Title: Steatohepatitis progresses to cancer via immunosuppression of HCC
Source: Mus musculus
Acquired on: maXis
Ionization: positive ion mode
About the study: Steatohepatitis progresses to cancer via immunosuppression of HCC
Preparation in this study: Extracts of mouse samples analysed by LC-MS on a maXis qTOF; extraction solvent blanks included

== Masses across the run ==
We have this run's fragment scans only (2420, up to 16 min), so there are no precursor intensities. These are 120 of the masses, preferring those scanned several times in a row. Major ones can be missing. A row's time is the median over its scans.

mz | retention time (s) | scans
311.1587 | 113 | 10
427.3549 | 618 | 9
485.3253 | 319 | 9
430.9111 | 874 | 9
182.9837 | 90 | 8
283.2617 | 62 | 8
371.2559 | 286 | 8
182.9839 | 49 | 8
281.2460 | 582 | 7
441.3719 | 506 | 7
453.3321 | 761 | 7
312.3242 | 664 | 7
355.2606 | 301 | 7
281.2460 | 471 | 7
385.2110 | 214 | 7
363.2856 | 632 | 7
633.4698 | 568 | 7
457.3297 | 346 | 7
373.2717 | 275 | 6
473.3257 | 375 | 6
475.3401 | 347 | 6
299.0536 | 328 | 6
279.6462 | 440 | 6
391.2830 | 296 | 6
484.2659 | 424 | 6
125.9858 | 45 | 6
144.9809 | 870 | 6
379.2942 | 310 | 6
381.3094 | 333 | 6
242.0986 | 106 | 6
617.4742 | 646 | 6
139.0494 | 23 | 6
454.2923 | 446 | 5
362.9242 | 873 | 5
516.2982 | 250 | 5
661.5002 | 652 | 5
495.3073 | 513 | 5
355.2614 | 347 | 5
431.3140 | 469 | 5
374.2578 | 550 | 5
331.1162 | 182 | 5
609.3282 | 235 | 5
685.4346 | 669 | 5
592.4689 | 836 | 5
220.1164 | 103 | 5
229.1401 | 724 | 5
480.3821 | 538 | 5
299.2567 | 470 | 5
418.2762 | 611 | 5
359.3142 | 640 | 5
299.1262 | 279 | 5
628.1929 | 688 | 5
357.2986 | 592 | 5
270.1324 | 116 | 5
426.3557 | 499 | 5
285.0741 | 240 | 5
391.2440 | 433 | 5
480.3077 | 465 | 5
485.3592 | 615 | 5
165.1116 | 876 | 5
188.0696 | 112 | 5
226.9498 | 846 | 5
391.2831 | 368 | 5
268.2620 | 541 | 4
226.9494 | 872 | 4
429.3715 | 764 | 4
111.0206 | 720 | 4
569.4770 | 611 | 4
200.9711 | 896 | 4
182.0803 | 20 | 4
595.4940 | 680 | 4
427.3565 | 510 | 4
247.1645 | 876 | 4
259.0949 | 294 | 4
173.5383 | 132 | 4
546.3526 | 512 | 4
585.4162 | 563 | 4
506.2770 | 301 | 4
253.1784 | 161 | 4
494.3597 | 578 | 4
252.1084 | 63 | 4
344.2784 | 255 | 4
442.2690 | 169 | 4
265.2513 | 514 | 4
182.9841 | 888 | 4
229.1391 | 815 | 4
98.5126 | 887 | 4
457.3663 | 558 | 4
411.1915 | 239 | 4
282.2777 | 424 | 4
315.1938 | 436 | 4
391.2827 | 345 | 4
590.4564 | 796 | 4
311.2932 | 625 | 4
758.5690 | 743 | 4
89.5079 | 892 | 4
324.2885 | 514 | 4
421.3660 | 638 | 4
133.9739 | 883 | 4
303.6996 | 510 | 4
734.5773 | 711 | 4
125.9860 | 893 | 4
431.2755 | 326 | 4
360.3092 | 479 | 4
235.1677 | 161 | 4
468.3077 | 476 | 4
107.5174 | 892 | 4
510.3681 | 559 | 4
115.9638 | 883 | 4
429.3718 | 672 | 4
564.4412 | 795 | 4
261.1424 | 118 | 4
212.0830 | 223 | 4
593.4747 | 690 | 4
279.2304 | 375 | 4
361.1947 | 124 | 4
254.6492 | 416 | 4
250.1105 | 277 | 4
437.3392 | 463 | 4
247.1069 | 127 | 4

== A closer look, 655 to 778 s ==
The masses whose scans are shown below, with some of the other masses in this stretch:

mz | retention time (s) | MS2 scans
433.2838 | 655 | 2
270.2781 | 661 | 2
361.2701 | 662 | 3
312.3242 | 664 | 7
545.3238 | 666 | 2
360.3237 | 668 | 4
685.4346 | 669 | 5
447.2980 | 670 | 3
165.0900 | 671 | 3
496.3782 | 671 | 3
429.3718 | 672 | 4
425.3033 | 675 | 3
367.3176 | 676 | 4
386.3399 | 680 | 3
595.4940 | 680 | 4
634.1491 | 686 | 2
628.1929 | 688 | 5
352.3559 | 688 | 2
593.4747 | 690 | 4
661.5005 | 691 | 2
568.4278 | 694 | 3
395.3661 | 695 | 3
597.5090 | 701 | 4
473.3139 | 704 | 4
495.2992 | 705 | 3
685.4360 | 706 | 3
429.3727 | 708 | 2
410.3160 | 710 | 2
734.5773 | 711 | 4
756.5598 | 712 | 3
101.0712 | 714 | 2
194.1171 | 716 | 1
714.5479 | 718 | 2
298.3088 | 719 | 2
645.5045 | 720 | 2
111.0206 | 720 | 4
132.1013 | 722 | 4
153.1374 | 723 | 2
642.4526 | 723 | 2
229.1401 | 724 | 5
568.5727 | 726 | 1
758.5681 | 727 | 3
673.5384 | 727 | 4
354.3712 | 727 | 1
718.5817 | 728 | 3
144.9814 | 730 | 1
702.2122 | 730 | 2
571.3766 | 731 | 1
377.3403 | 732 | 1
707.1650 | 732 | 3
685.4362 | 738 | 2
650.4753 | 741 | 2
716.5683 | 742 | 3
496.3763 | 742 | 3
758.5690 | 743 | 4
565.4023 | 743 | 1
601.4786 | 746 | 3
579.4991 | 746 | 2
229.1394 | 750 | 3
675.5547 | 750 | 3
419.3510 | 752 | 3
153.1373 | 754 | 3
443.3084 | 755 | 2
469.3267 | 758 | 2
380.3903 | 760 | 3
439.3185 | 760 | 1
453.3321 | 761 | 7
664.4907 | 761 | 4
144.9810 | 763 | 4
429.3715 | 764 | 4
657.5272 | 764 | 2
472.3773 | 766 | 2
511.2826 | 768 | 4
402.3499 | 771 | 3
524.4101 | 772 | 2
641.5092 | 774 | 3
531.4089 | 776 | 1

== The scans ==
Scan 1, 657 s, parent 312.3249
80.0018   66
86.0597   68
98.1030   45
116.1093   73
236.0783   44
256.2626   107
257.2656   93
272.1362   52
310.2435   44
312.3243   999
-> C20H42NO+; most likely C20H41NO as [M+H]+. No structure assigned.

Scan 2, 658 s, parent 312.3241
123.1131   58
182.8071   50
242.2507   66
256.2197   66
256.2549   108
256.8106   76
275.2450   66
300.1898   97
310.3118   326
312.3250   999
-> Tentative composition C20H42NO+. This scan alone may not settle the call.

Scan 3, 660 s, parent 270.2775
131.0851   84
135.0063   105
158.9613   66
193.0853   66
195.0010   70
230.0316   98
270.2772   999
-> Tentative composition C17H36NO+. This scan alone may not settle the call.

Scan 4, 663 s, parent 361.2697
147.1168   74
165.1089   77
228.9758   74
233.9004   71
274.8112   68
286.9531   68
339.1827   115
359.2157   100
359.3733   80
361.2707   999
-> Tentative composition C23H37O3+. May be an in-source fragment.

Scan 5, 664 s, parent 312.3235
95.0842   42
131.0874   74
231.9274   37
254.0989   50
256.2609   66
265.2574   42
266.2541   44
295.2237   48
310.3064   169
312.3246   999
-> Tentative composition C20H42NO+. This scan alone may not settle the call.

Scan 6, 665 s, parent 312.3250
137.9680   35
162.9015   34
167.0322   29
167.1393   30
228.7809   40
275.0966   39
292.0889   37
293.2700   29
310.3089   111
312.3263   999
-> Tentative composition C20H42NO+.

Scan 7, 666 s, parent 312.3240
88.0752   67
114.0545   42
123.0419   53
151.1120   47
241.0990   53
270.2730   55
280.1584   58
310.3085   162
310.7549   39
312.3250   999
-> Tentative composition C20H42NO+. This scan alone may not settle the call.

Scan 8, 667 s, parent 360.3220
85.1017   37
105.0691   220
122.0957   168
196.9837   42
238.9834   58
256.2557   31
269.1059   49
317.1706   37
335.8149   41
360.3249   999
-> The ion is C24H42NO+. This scan alone may not settle the call.

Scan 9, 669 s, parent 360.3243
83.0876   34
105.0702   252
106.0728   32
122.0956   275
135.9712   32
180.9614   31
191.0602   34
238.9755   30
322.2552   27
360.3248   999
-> [M+H]+ of C24H41NO; probably C16 0 N-Acyl 2-phenylethylamine, CCCCCCCCCCCCCCCC(=O)NCCc1ccccc1 or a near isomer. (p = 0.75).
Fragment ions: 105.0702 C8H9+; 122.0956 C8H12N+; 360.3248 C24H42NO+ precursor
Candidates for C24H41NO [M+H]+, with the chance of each: C16 0 N-Acyl 2-phenylethylamine, CCCCCCCCCCCCCCCC(=O)NCCc1ccccc1 0.41; none of these 0.59

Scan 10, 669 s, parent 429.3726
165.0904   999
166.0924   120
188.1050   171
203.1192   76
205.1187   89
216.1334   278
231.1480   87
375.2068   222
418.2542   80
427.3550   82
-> The ion is C29H49O2+. This scan alone may not settle the call. (p = 0.95).
Fragment ions: 165.0904 C10H13O2+

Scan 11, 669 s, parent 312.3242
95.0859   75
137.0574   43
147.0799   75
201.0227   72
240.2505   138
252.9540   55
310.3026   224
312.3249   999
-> Tentative composition C20H42NO+. This scan alone may not settle the call.

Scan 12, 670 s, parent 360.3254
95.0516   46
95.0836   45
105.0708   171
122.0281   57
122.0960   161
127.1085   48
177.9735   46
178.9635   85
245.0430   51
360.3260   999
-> The ion is C24H42NO+.

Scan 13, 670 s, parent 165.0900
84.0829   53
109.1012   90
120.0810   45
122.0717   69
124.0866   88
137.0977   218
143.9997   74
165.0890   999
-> Fragments with one fitting formula: 120.0810 C8H10N+, 109.1012 C8H13+. Possible markers: 120.0810 (phenylalanine immonium).

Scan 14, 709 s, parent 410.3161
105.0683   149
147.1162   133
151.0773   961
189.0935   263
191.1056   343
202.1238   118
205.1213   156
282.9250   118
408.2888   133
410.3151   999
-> Fragments with one fitting formula: 147.1162 C11H15+.

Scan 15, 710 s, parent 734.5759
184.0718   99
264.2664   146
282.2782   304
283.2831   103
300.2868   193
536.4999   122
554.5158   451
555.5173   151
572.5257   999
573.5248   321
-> The ion is C40H80NO10+.

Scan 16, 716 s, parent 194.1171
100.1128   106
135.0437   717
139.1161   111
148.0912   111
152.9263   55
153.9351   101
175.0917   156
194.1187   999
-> Losses from the precursor: C3H9N to 135.0437. Formula candidates: C11H16NO2+ 0.12.

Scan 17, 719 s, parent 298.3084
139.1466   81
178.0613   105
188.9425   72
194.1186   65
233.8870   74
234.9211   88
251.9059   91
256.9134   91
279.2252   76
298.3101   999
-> Tentative composition C19H40NO+. This scan alone may not settle the call.

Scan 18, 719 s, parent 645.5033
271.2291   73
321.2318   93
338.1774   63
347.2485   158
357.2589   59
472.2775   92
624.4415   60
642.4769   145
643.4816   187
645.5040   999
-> Tentative composition C40H69O6+. This scan alone may not settle the call.

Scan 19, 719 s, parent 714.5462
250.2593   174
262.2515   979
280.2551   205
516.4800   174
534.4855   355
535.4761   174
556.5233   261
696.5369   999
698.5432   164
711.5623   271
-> Likely the lipid HexCer 34:2;O3 (C40H75NO9, [M+H]+). (p = 0.75).
Fragment ions: 262.2515 C18H32N+; 534.4855 C34H64NO3+ loss of C6H12O6; 556.5233 C34H70NO4+ loss of C6H6O5; 696.5369 C40H74NO8+ loss of H2O

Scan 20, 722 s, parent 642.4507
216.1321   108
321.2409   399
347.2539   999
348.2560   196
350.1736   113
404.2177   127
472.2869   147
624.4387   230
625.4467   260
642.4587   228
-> Losses from the precursor: H2O to 624.4387. Formula candidates: C34H64N3O6S+ 0.12.

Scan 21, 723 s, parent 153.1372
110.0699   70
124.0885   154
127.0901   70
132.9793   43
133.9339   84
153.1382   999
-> Tentative composition C9H17N2+. This scan alone may not settle the call.

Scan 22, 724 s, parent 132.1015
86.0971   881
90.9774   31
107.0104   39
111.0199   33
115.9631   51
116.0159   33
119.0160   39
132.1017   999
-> The ion is C6H14NO2+. This scan alone may not settle the call.

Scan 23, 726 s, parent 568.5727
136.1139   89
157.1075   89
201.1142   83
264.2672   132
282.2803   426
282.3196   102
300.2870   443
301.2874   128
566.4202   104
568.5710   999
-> No annotation.

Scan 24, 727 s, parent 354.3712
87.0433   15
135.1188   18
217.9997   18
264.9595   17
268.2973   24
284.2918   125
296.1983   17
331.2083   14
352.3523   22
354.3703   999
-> C23H48NO+; most likely C23H47NO as [M+H]+. No structure assigned. (p = 0.82).
Fragment ions: 268.2973 C18H38N+ loss of C5H10O; 284.2918 C18H38NO+ loss of C5H10; 354.3703 C23H48NO+ precursor

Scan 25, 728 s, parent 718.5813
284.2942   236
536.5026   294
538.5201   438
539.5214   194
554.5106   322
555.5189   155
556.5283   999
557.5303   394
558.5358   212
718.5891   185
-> C40H80NO9+; most likely C40H79NO9 as [M+H]+. No structure assigned. (p = 0.79).
Fragment ions: 284.2942 C18H38NO+; 536.5026 C34H66NO3+ loss of C6H14O6; 554.5106 C34H68NO4+ loss of C6H12O5; 556.5283 C34H70NO4+ loss of C6H10O5

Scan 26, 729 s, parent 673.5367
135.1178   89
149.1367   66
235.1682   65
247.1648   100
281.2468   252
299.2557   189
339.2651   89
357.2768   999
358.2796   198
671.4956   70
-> [M+H]+ of C42H72O6; a weak lead is CCCCCCCCC=CCCCCCCCC(=O)OC1CCC2(C)C(C1)CC(O)C1C2CC(O)C2(C)C(C(C)CCC(=O)O)CCC12 or something close to it. This scan alone may not settle the call. (p = 0.53).
Fragment ions: 235.1682 C15H23O2+; 281.2468 C18H33O2+; 299.2557 C18H35O3+; 339.2651 C24H35O+; 357.2768 C24H37O2+

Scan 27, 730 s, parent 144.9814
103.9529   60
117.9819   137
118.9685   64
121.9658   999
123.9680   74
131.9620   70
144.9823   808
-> Likely inorganic or metal-containing ion. (p = 0.80)

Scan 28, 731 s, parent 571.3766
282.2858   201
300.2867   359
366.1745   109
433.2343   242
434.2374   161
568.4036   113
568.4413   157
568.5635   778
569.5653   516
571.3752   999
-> Tentative composition C38H51O4+. This scan alone may not settle the call. Some main peaks are unassigned, so the spectrum may be mixed.

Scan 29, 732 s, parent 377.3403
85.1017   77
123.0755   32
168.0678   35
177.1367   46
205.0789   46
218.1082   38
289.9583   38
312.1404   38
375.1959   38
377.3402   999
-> Tentative composition C25H45O2+. This scan alone may not settle the call.

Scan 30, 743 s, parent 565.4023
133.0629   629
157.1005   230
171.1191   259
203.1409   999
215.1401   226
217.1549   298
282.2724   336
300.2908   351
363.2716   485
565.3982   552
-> Tentative composition C40H53O2+. This scan alone may not settle the call. Some main peaks are unassigned, so the spectrum may be mixed.

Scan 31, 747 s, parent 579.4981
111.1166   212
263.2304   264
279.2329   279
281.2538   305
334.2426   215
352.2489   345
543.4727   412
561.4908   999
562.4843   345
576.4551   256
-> Tentative composition C36H67O5+. Some main peaks are unassigned, so the spectrum may be mixed.

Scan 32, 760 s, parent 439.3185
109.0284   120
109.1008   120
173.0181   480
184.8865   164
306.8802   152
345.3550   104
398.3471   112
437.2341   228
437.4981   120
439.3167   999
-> Fragments with one fitting formula: 109.1008 C8H13+, 109.0284 C6H5O2+.

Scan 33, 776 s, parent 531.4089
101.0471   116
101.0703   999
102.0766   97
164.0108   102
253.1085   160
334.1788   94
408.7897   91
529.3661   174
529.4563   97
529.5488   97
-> Fragments with one fitting formula: 101.0703 C4H9N2O+.

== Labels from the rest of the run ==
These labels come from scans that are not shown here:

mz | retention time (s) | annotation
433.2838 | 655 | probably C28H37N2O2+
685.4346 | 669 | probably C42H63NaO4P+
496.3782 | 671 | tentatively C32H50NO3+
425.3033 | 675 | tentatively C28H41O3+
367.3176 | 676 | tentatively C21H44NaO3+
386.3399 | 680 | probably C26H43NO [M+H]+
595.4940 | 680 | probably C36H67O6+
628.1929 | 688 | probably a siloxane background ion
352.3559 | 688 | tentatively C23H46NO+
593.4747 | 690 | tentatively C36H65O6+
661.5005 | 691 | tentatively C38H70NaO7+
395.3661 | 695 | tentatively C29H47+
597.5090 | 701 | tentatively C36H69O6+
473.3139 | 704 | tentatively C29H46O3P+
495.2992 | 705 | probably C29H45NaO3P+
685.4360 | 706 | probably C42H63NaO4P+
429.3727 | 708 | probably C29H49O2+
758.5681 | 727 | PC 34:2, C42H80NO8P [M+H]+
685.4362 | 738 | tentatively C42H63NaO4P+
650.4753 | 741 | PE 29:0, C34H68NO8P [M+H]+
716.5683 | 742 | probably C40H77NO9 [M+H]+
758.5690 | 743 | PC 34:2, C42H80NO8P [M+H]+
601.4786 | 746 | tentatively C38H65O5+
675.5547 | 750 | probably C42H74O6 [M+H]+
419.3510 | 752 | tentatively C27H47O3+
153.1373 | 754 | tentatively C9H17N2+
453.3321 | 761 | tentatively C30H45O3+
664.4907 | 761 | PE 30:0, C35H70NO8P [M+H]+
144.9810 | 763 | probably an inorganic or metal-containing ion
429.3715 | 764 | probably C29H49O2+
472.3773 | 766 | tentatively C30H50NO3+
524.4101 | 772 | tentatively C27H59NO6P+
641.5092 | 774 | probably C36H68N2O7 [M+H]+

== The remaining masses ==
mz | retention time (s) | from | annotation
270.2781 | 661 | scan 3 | tentatively C17H36NO+
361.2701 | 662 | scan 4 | tentatively C23H37O3+
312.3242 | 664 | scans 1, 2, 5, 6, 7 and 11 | probably C20H41NO [M+H]+
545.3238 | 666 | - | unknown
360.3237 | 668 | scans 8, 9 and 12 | likely C16 0 N-Acyl 2-phenylethylamine or an isomer, C24H41NO [M+H]+
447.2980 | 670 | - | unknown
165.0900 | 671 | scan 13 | unknown
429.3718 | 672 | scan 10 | probably C29H49O2+
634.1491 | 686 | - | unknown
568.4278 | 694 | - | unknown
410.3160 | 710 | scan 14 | unknown
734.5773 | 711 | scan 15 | probably C40H80NO10+
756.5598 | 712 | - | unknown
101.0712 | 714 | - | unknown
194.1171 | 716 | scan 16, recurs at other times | unknown (perhaps background, or a peak's tail)
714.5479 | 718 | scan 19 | likely HexCer 34:2;O3, C40H75NO9 [M+H]+
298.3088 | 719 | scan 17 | tentatively C19H40NO+
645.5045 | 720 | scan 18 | tentatively C40H69O6+
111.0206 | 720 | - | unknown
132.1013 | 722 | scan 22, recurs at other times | probably C6H14NO2+ (perhaps background, or a peak's tail)
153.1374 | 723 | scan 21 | tentatively C9H17N2+
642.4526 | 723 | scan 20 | unknown
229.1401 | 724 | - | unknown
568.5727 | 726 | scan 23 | unknown
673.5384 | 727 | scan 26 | tentatively CCCCCCCCC=CCCCCCCCC(=O)OC1CCC2(C)C(C1)CC(O)C1C2CC(O)C2(C)C(C(C)CCC(=O)O)CCC12 or an isomer, C42H72O6 [M+H]+
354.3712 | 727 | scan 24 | probably C23H47NO [M+H]+
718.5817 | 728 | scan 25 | probably C40H79NO9 [M+H]+
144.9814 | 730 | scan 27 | probably an inorganic or metal-containing ion
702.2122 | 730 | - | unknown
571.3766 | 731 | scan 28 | tentatively C38H51O4+ (the spectrum may be mixed)
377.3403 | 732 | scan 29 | tentatively C25H45O2+
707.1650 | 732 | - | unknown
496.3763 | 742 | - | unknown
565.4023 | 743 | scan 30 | tentatively C40H53O2+ (the spectrum may be mixed)
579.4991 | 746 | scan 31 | tentatively C36H67O5+ (the spectrum may be mixed)
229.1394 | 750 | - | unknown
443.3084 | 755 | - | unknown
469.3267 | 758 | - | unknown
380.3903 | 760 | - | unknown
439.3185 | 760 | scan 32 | unknown
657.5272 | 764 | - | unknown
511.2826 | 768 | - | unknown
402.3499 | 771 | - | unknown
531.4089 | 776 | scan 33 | unknown